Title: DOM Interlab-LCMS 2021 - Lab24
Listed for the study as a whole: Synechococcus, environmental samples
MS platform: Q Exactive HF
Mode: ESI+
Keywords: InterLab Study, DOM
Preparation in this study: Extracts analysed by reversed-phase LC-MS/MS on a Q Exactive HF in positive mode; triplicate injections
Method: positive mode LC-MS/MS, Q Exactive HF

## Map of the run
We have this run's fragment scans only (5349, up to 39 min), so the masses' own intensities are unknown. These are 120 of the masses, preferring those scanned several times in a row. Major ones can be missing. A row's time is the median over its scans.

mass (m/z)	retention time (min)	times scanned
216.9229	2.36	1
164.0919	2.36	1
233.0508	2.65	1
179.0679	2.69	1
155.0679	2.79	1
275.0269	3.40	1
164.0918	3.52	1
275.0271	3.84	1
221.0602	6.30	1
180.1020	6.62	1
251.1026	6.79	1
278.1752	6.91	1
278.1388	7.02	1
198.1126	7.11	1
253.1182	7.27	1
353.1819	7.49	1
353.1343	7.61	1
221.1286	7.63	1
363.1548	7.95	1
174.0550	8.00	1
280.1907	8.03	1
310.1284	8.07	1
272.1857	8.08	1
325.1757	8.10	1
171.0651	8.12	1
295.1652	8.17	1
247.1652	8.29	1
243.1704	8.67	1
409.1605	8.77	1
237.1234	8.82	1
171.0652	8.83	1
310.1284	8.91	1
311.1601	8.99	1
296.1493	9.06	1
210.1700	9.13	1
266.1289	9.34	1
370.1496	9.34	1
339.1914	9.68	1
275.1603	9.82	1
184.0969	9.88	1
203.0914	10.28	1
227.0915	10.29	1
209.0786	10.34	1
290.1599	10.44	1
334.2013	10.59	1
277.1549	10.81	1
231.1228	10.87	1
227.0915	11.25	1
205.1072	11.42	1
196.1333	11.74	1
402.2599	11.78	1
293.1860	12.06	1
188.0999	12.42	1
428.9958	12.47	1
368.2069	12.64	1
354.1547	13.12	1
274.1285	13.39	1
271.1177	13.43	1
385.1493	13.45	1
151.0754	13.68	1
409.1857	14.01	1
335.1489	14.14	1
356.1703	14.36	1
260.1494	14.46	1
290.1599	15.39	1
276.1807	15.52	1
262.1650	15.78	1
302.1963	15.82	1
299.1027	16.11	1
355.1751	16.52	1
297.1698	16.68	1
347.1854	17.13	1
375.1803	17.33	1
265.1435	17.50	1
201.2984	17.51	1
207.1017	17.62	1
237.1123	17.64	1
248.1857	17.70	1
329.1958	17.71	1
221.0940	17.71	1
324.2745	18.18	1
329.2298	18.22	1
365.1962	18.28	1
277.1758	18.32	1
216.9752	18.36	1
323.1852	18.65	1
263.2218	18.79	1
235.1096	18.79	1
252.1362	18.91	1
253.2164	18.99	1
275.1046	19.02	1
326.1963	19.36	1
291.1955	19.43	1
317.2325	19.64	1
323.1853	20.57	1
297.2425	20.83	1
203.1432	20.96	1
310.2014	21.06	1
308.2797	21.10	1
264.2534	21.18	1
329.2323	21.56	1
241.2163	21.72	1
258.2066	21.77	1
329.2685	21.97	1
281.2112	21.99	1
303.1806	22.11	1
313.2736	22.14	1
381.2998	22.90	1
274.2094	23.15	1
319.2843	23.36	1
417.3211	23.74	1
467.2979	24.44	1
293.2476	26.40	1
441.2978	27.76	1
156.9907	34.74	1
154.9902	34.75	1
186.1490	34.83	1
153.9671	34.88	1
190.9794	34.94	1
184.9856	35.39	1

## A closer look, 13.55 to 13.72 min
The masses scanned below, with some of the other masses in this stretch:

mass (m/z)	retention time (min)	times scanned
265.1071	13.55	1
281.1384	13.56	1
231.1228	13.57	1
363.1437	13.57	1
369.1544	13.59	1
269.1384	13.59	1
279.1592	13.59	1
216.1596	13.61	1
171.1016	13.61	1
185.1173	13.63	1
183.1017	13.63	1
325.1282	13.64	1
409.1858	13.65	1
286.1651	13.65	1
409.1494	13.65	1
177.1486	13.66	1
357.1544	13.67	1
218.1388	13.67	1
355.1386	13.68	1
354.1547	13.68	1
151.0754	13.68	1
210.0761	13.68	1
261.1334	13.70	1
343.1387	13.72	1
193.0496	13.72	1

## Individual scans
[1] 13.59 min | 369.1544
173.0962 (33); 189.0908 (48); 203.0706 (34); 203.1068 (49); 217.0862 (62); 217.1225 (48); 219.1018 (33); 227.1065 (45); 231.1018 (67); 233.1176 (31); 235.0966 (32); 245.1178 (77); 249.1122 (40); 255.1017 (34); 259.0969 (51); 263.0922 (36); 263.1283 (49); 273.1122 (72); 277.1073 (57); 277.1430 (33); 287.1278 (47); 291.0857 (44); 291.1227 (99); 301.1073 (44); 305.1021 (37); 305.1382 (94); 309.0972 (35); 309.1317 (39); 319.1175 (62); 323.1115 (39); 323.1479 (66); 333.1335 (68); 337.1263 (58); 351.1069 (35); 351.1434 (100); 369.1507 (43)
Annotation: Likely formula C18H24O8 ([M+H]+, ion C18H25O8+).
Annotated peaks: 173.0962 C12H13O+; 189.0908 C12H13O2+; 203.0706 C12H11O3+; 203.1068 C13H15O2+; 217.0862 C13H13O3+; 217.1225 C14H17O2+; 219.1018 C13H15O3+; 227.1065 C15H15O2+; 231.1018 C14H15O3+; 233.1176 C14H17O3+; 235.0966 C13H15O4+; 245.1178 C15H17O3+; 249.1122 C14H17O4+; 255.1017 C16H15O3+; 259.0969 C15H15O4+; 263.0922 C14H15O5+; 263.1283 C15H19O4+; 273.1122 C16H17O4+; 277.1073 C15H17O5+ (loss of C3H8O3); 277.1430 C16H21O4+ (loss of C2H4O4); 287.1278 C17H19O4+; 291.0857 C15H15O6+; 291.1227 C16H19O5+ (loss of C2H6O3); 301.1073 C17H17O5+; 305.1021 C16H17O6+; 305.1382 C17H21O5+ (loss of CH2O2 + H2O); 309.0972 C15H17O7+ (loss of C3H8O); 319.1175 C17H19O6+; 333.1335 C18H21O6+ (loss of 2 H2O); 351.1434 C18H23O7+ (loss of H2O); 369.1507 C18H25O8+ precursor

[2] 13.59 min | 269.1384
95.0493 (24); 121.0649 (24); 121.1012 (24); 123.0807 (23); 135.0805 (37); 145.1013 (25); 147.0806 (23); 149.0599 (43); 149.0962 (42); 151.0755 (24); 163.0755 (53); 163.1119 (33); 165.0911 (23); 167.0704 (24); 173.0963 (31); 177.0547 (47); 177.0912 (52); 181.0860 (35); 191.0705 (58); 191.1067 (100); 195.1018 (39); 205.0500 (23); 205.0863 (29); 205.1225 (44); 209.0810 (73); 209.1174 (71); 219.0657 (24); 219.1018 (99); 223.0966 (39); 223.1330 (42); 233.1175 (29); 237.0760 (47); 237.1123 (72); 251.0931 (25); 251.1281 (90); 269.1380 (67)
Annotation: Ion formula C14H21O5+; adduct and structure open.
Annotated peaks: 95.0493 C6H7O+; 121.0649 C8H9O+; 121.1012 C9H13+; 123.0807 C8H11O+; 135.0805 C9H11O+; 145.1013 C11H13+; 147.0806 C10H11O+; 149.0599 C9H9O2+; 149.0962 C10H13O+; 151.0755 C9H11O2+; 163.0755 C10H11O2+; 163.1119 C11H15O+; 165.0911 C10H13O2+; 167.0704 C9H11O3+; 173.0963 C12H13O+; 177.0912 C11H13O2+ (loss of C3H8O3); 181.0860 C10H13O3+ (loss of C4H8O2); 191.0705 C11H11O3+; 191.1067 C12H15O2+ (loss of C2H6O3); 195.1018 C11H15O3+ (loss of C3H6O2); 205.0863 C12H13O3+; 205.1225 C13H17O2+ (loss of CH2O2 + H2O); 209.0810 C11H13O4+ (loss of C3H8O); 209.1174 C12H17O3+ (loss of C2H4O2); 219.1018 C13H15O3+; 223.0966 C12H15O4+ (loss of C2H6O); 223.1330 C13H19O3+ (loss of CH2O2); 233.1175 C14H17O3+ (loss of 2 H2O); 237.1123 C13H17O4+ (loss of CH4O); 251.1281 C14H19O4+ (loss of H2O); 269.1380 C14H21O5+ precursor

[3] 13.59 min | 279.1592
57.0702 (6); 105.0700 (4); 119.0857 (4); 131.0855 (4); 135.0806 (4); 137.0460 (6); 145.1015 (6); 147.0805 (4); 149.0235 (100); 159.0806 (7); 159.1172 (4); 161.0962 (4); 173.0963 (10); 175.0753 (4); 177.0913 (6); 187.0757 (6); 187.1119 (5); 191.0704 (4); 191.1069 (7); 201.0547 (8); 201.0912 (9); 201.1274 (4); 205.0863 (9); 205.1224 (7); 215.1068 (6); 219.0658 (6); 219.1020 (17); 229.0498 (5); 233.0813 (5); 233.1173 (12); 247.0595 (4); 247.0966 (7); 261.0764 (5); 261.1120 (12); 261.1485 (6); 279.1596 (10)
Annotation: Likely formula C16H22O4 ([M+H]+, ion C16H23O4+). Likely class: Benzene and substituted derivatives.
Annotated peaks: 57.0702 C4H9+; 145.1015 C11H13+; 147.0805 C10H11O+; 149.0235 C8H5O3+; 159.0806 C11H11O+; 159.1172 C12H15+; 173.0963 C12H13O+; 177.0913 C11H13O2+; 187.1119 C13H15O+ (loss of C3H8O3); 191.1069 C12H15O2+ (loss of C4H8O2); 201.0912 C13H13O2+; 205.0863 C12H13O3+ (loss of C4H10O); 205.1224 C13H17O2+ (loss of C3H6O2); 215.1068 C14H15O2+; 219.1020 C13H15O3+ (loss of C3H8O); 233.1173 C14H17O3+ (loss of C2H6O); 261.1485 C16H21O3+ (loss of H2O); 279.1596 C16H23O4+ precursor

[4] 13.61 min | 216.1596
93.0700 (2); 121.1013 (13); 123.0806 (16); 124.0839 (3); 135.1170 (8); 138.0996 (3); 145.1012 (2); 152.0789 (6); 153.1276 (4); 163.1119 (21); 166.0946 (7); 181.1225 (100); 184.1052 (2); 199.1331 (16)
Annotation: Likely formula C11H18O3 ([M+NH4]+, ion C11H22NO3+).
Annotated peaks: 121.1013 C9H13+; 123.0806 C8H11O+; 135.1170 C10H15+; 153.1276 C10H17O+ (loss of CH5NO2); 163.1119 C11H15O+ (loss of 2 H2O + NH3); 181.1225 C11H17O2+ (loss of H2O + NH3); 199.1331 C11H19O3+ (loss of NH3)
Candidates for C11H18O3 [M+NH4]+, with the chance of each: 5-(6-oxoheptyl)oxolan-2-one, CC(=O)CCCCCC1CCC(=O)O1 0.30; undecane-2,5,10-trione, CC(=O)CCCCC(=O)CCC(C)=O 0.12; CC(=O)CCCCC1OC(=O)CC1C (in silico) 0.04; other 0.54

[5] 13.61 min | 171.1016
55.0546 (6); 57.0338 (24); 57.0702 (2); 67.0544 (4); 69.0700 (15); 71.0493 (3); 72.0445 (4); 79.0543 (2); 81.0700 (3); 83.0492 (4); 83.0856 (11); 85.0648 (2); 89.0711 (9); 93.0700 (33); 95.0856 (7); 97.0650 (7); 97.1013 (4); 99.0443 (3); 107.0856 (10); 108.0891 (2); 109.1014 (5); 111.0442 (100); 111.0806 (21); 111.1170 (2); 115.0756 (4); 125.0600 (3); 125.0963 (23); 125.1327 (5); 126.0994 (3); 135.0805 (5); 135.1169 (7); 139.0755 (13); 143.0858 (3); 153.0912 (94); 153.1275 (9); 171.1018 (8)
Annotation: Likely formula C9H14O3 ([M+H]+, ion C9H15O3+).
Annotated peaks: 55.0546 C4H7+; 57.0338 C3H5O+; 69.0700 C5H9+; 83.0492 C5H7O+ (loss of C4H8O2); 83.0856 C6H11+ (loss of C3H4O3); 93.0700 C7H9+ (loss of C2H6O3); 95.0856 C7H11+ (loss of C2H4O3); 97.0650 C6H9O+ (loss of C3H6O2); 97.1013 C7H13+ (loss of C2H2O3); 107.0856 C8H11+ (loss of CH2O2 + H2O); 109.1014 C8H13+ (loss of CH2O3); 111.0442 C6H7O2+ (loss of C3H8O); 111.0806 C7H11O+ (loss of C2H4O2); 125.0963 C8H13O+ (loss of CH2O2); 135.0805 C9H11O+ (loss of 2 H2O); 139.0755 C8H11O2+ (loss of CH4O); 153.0912 C9H13O2+ (loss of H2O); 171.1018 C9H15O3+ precursor
Candidates for C9H14O3 [M+H]+, with the chance of each: 4-hydroxybut-2-enyl 2-methylbut-2-enoate, CC=C(C)C(=O)OCC=CCO 0.08; 3-Hexenyl pyruvate, CCC=CCCOC(=O)C(C)=O 0.05; other 0.87

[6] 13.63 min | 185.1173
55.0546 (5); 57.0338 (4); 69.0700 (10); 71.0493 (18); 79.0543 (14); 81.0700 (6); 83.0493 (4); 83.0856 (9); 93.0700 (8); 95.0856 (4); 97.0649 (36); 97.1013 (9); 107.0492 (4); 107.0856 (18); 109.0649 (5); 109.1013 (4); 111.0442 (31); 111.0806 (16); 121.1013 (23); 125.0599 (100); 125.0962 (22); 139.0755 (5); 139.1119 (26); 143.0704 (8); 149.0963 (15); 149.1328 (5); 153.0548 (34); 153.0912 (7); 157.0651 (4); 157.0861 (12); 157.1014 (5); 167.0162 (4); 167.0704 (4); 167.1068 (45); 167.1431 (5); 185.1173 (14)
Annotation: Likely formula C10H16O3 ([M+H]+, ion C10H17O3+).
Annotated peaks: 55.0546 C4H7+; 69.0700 C5H9+; 71.0493 C4H7O+; 79.0543 C6H7+; 81.0700 C6H9+; 83.0856 C6H11+; 93.0700 C7H9+ (loss of C3H8O3); 97.0649 C6H9O+ (loss of C4H8O2); 97.1013 C7H13+ (loss of C3H4O3); 107.0856 C8H11+ (loss of C2H6O3); 109.0649 C7H9O+ (loss of C3H8O2); 109.1013 C8H13+ (loss of C2H4O3); 111.0442 C6H7O2+ (loss of C4H10O); 111.0806 C7H11O+ (loss of C3H6O2); 121.1013 C9H13+ (loss of CH2O2 + H2O); 125.0599 C7H9O2+ (loss of C3H8O); 125.0962 C8H13O+ (loss of C2H4O2); 139.0755 C8H11O2+ (loss of C2H6O); 139.1119 C9H15O+ (loss of CH2O2); 143.0704 C7H11O3+ (loss of C3H6); 149.0963 C10H13O+ (loss of 2 H2O); 153.0912 C9H13O2+ (loss of CH4O); 157.0861 C8H13O3+ (loss of C2H4); 167.1068 C10H15O2+ (loss of H2O); 185.1173 C10H17O3+ precursor

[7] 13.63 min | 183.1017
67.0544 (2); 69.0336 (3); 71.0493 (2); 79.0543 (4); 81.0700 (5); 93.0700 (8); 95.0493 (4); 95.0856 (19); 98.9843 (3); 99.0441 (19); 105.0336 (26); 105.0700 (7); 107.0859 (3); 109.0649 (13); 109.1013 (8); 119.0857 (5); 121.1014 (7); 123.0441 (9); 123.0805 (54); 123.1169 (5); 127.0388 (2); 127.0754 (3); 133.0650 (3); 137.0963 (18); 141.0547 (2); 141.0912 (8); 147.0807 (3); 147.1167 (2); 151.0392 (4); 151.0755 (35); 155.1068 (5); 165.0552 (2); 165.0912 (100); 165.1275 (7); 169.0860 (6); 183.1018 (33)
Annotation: Ion formula C10H15O3+; adduct and structure open.
Annotated peaks: 79.0543 C6H7+; 81.0700 C6H9+; 93.0700 C7H9+ (loss of C3H6O3); 95.0856 C7H11+ (loss of C3H4O3); 99.0441 C5H7O2+ (loss of C5H8O); 105.0336 C7H5O+; 105.0700 C8H9+ (loss of C2H6O3); 109.0649 C7H9O+ (loss of C3H6O2); 109.1013 C8H13+ (loss of C2H2O3); 119.0857 C9H11+ (loss of CH2O2 + H2O); 121.1014 C9H13+ (loss of CH2O3); 123.0441 C7H7O2+ (loss of C3H8O); 123.0805 C8H11O+ (loss of C2H4O2); 137.0963 C9H13O+ (loss of CH2O2); 141.0912 C8H13O2+ (loss of C2H2O); 151.0755 C9H11O2+ (loss of CH4O); 155.1068 C9H15O2+ (loss of CO); 165.0912 C10H13O2+ (loss of H2O); 169.0860 C9H13O3+ (loss of CH2); 183.1018 C10H15O3+ precursor

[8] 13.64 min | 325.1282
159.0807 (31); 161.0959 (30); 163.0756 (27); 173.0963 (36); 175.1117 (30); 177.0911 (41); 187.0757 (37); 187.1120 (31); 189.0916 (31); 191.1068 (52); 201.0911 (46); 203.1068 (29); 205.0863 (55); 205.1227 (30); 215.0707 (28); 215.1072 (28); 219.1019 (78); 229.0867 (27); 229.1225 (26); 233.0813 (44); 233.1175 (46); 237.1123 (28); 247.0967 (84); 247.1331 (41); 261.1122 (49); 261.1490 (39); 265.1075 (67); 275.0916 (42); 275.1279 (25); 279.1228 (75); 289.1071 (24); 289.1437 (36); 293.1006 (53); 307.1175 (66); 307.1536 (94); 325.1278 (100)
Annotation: Likely formula C16H20O7 ([M+H]+, ion C16H21O7+).
Annotated peaks: 159.0807 C11H11O+; 161.0959 C11H13O+; 163.0756 C10H11O2+; 173.0963 C12H13O+; 175.1117 C12H15O+; 177.0911 C11H13O2+; 187.0757 C12H11O2+; 187.1120 C13H15O+; 189.0916 C12H13O2+; 191.1068 C12H15O2+; 201.0911 C13H13O2+; 203.1068 C13H15O2+; 205.0863 C12H13O3+; 205.1227 C13H17O2+; 215.0707 C13H11O3+; 215.1072 C14H15O2+; 219.1019 C13H15O3+; 229.0867 C14H13O3+; 229.1225 C15H17O2+ (loss of CH4O5); 233.0813 C13H13O4+ (loss of C3H8O3); 233.1175 C14H17O3+ (loss of C2H4O4); 237.1123 C13H17O4+ (loss of C3H4O3); 247.0967 C14H15O4+ (loss of C2H6O3); 247.1331 C15H19O3+ (loss of CH2O4); 261.1122 C15H17O4+ (loss of CH2O2 + H2O); 265.1075 C14H17O5+ (loss of C2H4O2); 275.0916 C15H15O5+; 279.1228 C15H19O5+ (loss of CH2O2); 289.1071 C16H17O5+ (loss of 2 H2O); 307.1175 C16H19O6+ (loss of H2O); 325.1278 C16H21O7+ precursor

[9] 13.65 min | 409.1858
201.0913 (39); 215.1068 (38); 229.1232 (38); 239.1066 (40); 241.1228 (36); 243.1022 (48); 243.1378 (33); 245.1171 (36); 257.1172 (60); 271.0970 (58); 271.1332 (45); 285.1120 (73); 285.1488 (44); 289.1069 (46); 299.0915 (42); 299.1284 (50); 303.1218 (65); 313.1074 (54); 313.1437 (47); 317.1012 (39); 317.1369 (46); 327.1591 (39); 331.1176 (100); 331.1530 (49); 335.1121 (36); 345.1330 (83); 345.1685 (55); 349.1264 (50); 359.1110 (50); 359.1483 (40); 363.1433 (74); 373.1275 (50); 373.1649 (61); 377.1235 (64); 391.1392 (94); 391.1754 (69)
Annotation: Likely formula C21H28O8 ([M+H]+, ion C21H29O8+).
Annotated peaks: 201.0913 C13H13O2+; 215.1068 C14H15O2+; 229.1232 C15H17O2+; 241.1228 C16H17O2+; 243.1022 C15H15O3+; 243.1378 C16H19O2+; 245.1171 C15H17O3+; 257.1172 C16H17O3+; 271.1332 C17H19O3+; 285.1488 C18H21O3+; 289.1069 C16H17O5+; 299.1284 C18H19O4+; 313.1074 C18H17O5+; 313.1437 C19H21O4+; 327.1591 C20H23O4+; 331.1176 C18H19O6+; 335.1121 C17H19O7+ (loss of C4H10O); 345.1330 C19H21O6+; 359.1483 C20H23O6+; 363.1433 C19H23O7+ (loss of C2H6O); 373.1649 C21H25O6+ (loss of 2 H2O); 391.1754 C21H27O7+ (loss of H2O)

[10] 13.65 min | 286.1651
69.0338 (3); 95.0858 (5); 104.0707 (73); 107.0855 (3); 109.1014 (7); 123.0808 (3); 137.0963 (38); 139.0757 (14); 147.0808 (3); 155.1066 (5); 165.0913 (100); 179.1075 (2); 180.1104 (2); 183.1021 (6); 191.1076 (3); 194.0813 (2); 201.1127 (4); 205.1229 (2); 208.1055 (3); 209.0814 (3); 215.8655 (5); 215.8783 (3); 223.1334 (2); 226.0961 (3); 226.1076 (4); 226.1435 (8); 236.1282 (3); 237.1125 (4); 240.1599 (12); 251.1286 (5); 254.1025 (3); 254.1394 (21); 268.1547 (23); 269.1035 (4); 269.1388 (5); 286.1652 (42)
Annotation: Ion formula C14H24NO5+; adduct and structure open.
Annotated peaks: 95.0858 C7H11+; 104.0707 C4H10NO2+; 109.1014 C8H13+; 137.0963 C9H13O+; 139.0757 C8H11O2+; 155.1066 C9H15O2+; 165.0913 C10H13O2+; 183.1021 C10H15O3+; 226.1076 C11H16NO4+ (loss of C3H8O); 226.1435 C12H20NO3+ (loss of C2H4O2); 240.1599 C13H22NO3+ (loss of CH2O2); 251.1286 C14H19O4+ (loss of H2O + NH3); 254.1394 C13H20NO4+ (loss of CH4O); 268.1547 C14H22NO4+ (loss of H2O); 269.1388 C14H21O5+ (loss of NH3); 286.1652 C14H24NO5+ precursor

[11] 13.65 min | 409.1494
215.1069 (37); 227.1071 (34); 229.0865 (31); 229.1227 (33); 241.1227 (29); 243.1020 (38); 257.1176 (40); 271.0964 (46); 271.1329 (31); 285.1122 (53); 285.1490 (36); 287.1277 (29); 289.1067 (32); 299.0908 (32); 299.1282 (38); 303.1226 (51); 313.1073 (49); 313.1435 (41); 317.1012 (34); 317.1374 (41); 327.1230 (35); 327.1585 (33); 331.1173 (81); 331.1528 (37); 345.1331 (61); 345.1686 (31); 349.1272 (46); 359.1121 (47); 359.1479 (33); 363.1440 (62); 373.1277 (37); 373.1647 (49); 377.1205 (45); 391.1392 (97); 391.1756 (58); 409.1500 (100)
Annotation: Likely formula C20H24O9 ([M+H]+, ion C20H25O9+).
Annotated peaks: 215.1069 C14H15O2+; 227.1071 C15H15O2+; 229.0865 C14H13O3+; 229.1227 C15H17O2+; 241.1227 C16H17O2+; 243.1020 C15H15O3+; 257.1176 C16H17O3+; 271.0964 C16H15O4+; 271.1329 C17H19O3+; 285.1122 C17H17O4+; 285.1490 C18H21O3+; 287.1277 C17H19O4+; 289.1067 C16H17O5+; 299.0908 C17H15O5+; 299.1282 C18H19O4+; 303.1226 C17H19O5+; 313.1073 C18H17O5+; 313.1435 C19H21O4+ (loss of CH4O5); 327.1230 C19H19O5+; 331.1173 C18H19O6+ (loss of C2H6O3); 345.1331 C19H21O6+ (loss of CH2O2 + H2O); 359.1121 C19H19O7+; 363.1440 C19H23O7+ (loss of CH2O2); 373.1277 C20H21O7+ (loss of 2 H2O); 391.1392 C20H23O8+ (loss of H2O); 409.1500 C20H25O9+ precursor

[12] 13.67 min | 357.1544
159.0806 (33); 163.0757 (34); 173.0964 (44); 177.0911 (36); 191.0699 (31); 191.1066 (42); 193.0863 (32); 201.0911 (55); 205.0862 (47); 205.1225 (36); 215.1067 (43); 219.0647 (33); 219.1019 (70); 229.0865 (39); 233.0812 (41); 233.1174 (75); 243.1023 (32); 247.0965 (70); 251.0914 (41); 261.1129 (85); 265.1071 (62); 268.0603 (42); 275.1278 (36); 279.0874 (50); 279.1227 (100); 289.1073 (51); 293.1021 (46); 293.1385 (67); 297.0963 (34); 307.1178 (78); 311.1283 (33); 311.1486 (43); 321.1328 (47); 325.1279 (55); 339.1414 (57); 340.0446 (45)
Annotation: Likely formula C17H24O8 ([M+H]+, ion C17H25O8+).
Annotated peaks: 159.0806 C11H11O+; 163.0757 C10H11O2+; 173.0964 C12H13O+; 177.0911 C11H13O2+; 191.0699 C11H11O3+; 191.1066 C12H15O2+; 193.0863 C11H13O3+; 205.0862 C12H13O3+; 205.1225 C13H17O2+; 215.1067 C14H15O2+; 219.1019 C13H15O3+; 229.0865 C14H13O3+; 233.1174 C14H17O3+; 243.1023 C15H15O3+; 247.0965 C14H15O4+; 251.0914 C13H15O5+; 261.1129 C15H17O4+; 265.1071 C14H17O5+ (loss of C3H8O3); 275.1278 C16H19O4+; 279.0874 C14H15O6+; 279.1227 C15H19O5+ (loss of C2H6O3); 289.1073 C16H17O5+; 293.1021 C15H17O6+; 293.1385 C16H21O5+ (loss of CH2O2 + H2O); 297.0963 C14H17O7+ (loss of C3H8O); 307.1178 C16H19O6+; 311.1486 C16H23O6+ (loss of CH2O2); 321.1328 C17H21O6+ (loss of 2 H2O); 325.1279 C16H21O7+ (loss of CH4O)

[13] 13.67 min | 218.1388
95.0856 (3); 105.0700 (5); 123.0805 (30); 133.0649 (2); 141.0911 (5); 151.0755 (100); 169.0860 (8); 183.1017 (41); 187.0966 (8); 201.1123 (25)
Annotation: Ion formula C10H20NO4+; adduct and structure open.
Annotated peaks: 105.0700 C8H9+; 123.0805 C8H11O+; 141.0911 C8H13O2+ (loss of C2H7NO2); 151.0755 C9H11O2+; 169.0860 C9H13O3+; 183.1017 C10H15O3+ (loss of H2O + NH3); 187.0966 C9H15O4+ (loss of CH5N); 201.1123 C10H17O4+ (loss of NH3)

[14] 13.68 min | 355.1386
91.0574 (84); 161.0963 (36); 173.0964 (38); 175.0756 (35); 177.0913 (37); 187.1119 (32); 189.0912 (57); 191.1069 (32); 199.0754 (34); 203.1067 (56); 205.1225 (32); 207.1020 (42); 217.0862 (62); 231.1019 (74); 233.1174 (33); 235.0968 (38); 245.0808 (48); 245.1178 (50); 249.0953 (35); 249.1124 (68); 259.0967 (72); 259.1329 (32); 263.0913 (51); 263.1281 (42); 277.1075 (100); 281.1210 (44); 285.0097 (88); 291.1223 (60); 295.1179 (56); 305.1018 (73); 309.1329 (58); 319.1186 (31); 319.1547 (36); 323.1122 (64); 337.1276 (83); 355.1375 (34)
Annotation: Likely formula C17H22O8 ([M+H]+, ion C17H23O8+).
Annotated peaks: 161.0963 C11H13O+; 173.0964 C12H13O+; 175.0756 C11H11O2+; 177.0913 C11H13O2+; 187.1119 C13H15O+; 189.0912 C12H13O2+; 191.1069 C12H15O2+; 203.1067 C13H15O2+; 205.1225 C13H17O2+; 207.1020 C12H15O3+; 217.0862 C13H13O3+; 231.1019 C14H15O3+; 233.1174 C14H17O3+; 235.0968 C13H15O4+; 245.0808 C14H13O4+; 245.1178 C15H17O3+; 249.1124 C14H17O4+; 259.0967 C15H15O4+; 259.1329 C16H19O3+ (loss of CH4O5); 263.0913 C14H15O5+ (loss of C3H8O3); 263.1281 C15H19O4+ (loss of C2H4O4); 277.1075 C15H17O5+ (loss of C2H6O3); 291.1223 C16H19O5+ (loss of CH2O2 + H2O); 295.1179 C15H19O6+ (loss of C2H4O2); 305.1018 C16H17O6+; 309.1329 C16H21O6+ (loss of CH2O2); 319.1186 C17H19O6+ (loss of 2 H2O); 323.1122 C16H19O7+ (loss of CH4O); 337.1276 C17H21O7+ (loss of H2O); 355.1375 C17H23O8+ precursor

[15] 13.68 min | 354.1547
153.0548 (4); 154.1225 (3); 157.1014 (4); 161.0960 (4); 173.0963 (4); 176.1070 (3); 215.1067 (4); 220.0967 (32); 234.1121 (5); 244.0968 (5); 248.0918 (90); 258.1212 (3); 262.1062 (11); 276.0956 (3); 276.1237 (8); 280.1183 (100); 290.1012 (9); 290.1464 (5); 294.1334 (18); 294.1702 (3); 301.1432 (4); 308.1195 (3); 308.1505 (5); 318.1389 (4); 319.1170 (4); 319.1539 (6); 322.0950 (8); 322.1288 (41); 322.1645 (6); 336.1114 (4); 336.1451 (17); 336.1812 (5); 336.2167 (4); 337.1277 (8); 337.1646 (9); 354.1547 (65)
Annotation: Likely formula C17H23NO7 ([M+H]+, ion C17H24NO7+).
Annotated peaks: 161.0960 C11H13O+; 173.0963 C12H13O+; 220.0967 C12H14NO3+; 234.1121 C13H16NO3+; 244.0968 C14H14NO3+; 248.0918 C13H14NO4+; 276.1237 C15H18NO4+ (loss of C2H6O3); 280.1183 C14H18NO5+ (loss of C3H6O2); 294.1334 C15H20NO5+ (loss of C2H4O2); 308.1505 C16H22NO5+ (loss of CH2O2); 322.1288 C16H20NO6+ (loss of CH4O); 336.1451 C17H22NO6+ (loss of H2O); 337.1277 C17H21O7+ (loss of NH3); 354.1547 C17H24NO7+ precursor

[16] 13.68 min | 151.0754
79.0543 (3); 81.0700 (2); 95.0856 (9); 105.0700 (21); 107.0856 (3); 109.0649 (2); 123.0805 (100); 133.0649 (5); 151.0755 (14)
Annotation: Ion formula C9H11O2+; adduct and structure open.
Annotated peaks: 95.0856 C7H11+ (loss of C2O2); 105.0700 C8H9+ (loss of CH2O2); 123.0805 C8H11O+ (loss of CO); 133.0649 C9H9O+ (loss of H2O); 151.0755 C9H11O2+ precursor

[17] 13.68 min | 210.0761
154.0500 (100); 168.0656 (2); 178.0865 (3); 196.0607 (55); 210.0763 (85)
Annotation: Likely formula C10H11NO4 ([M+H]+, ion C10H12NO4+).
Annotated peaks: 154.0500 C7H8NO3+ (loss of C3H4O); 196.0607 C9H10NO4+ (loss of CH2); 210.0763 C10H12NO4+ precursor

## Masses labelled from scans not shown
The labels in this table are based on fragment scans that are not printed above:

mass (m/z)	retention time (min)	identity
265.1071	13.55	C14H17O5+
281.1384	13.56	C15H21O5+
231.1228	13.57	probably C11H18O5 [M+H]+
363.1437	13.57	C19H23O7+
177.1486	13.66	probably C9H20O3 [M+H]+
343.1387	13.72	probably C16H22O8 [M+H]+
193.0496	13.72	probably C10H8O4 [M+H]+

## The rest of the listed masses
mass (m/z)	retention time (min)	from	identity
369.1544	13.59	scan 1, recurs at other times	probably C18H24O8 [M+H]+ (perhaps background, or a peak's tail)
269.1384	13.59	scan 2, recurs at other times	C14H21O5+ (perhaps background, or a peak's tail)
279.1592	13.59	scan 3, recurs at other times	probably C16H22O4 [M+H]+ (perhaps background, or a peak's tail)
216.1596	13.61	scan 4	probably C11H18O3 [M+NH4]+
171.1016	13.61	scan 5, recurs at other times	probably C9H14O3 [M+H]+ (perhaps background, or a peak's tail)
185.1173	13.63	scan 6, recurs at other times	probably C10H16O3 [M+H]+ (perhaps background, or a peak's tail)
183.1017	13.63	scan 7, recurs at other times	C10H15O3+ (perhaps background, or a peak's tail)
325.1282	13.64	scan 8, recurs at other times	probably C16H20O7 [M+H]+ (perhaps background, or a peak's tail)
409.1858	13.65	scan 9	probably C21H28O8 [M+H]+
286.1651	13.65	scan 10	C14H24NO5+
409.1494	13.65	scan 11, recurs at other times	probably C20H24O9 [M+H]+ (perhaps background, or a peak's tail)
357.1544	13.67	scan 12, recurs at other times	probably C17H24O8 [M+H]+ (perhaps background, or a peak's tail)
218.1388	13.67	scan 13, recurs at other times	C10H20NO4+ (perhaps background, or a peak's tail)
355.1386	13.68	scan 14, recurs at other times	probably C17H22O8 [M+H]+ (perhaps background, or a peak's tail)
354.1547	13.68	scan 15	probably C17H23NO7 [M+H]+
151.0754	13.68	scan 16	C9H11O2+
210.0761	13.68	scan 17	probably C10H11NO4 [M+H]+
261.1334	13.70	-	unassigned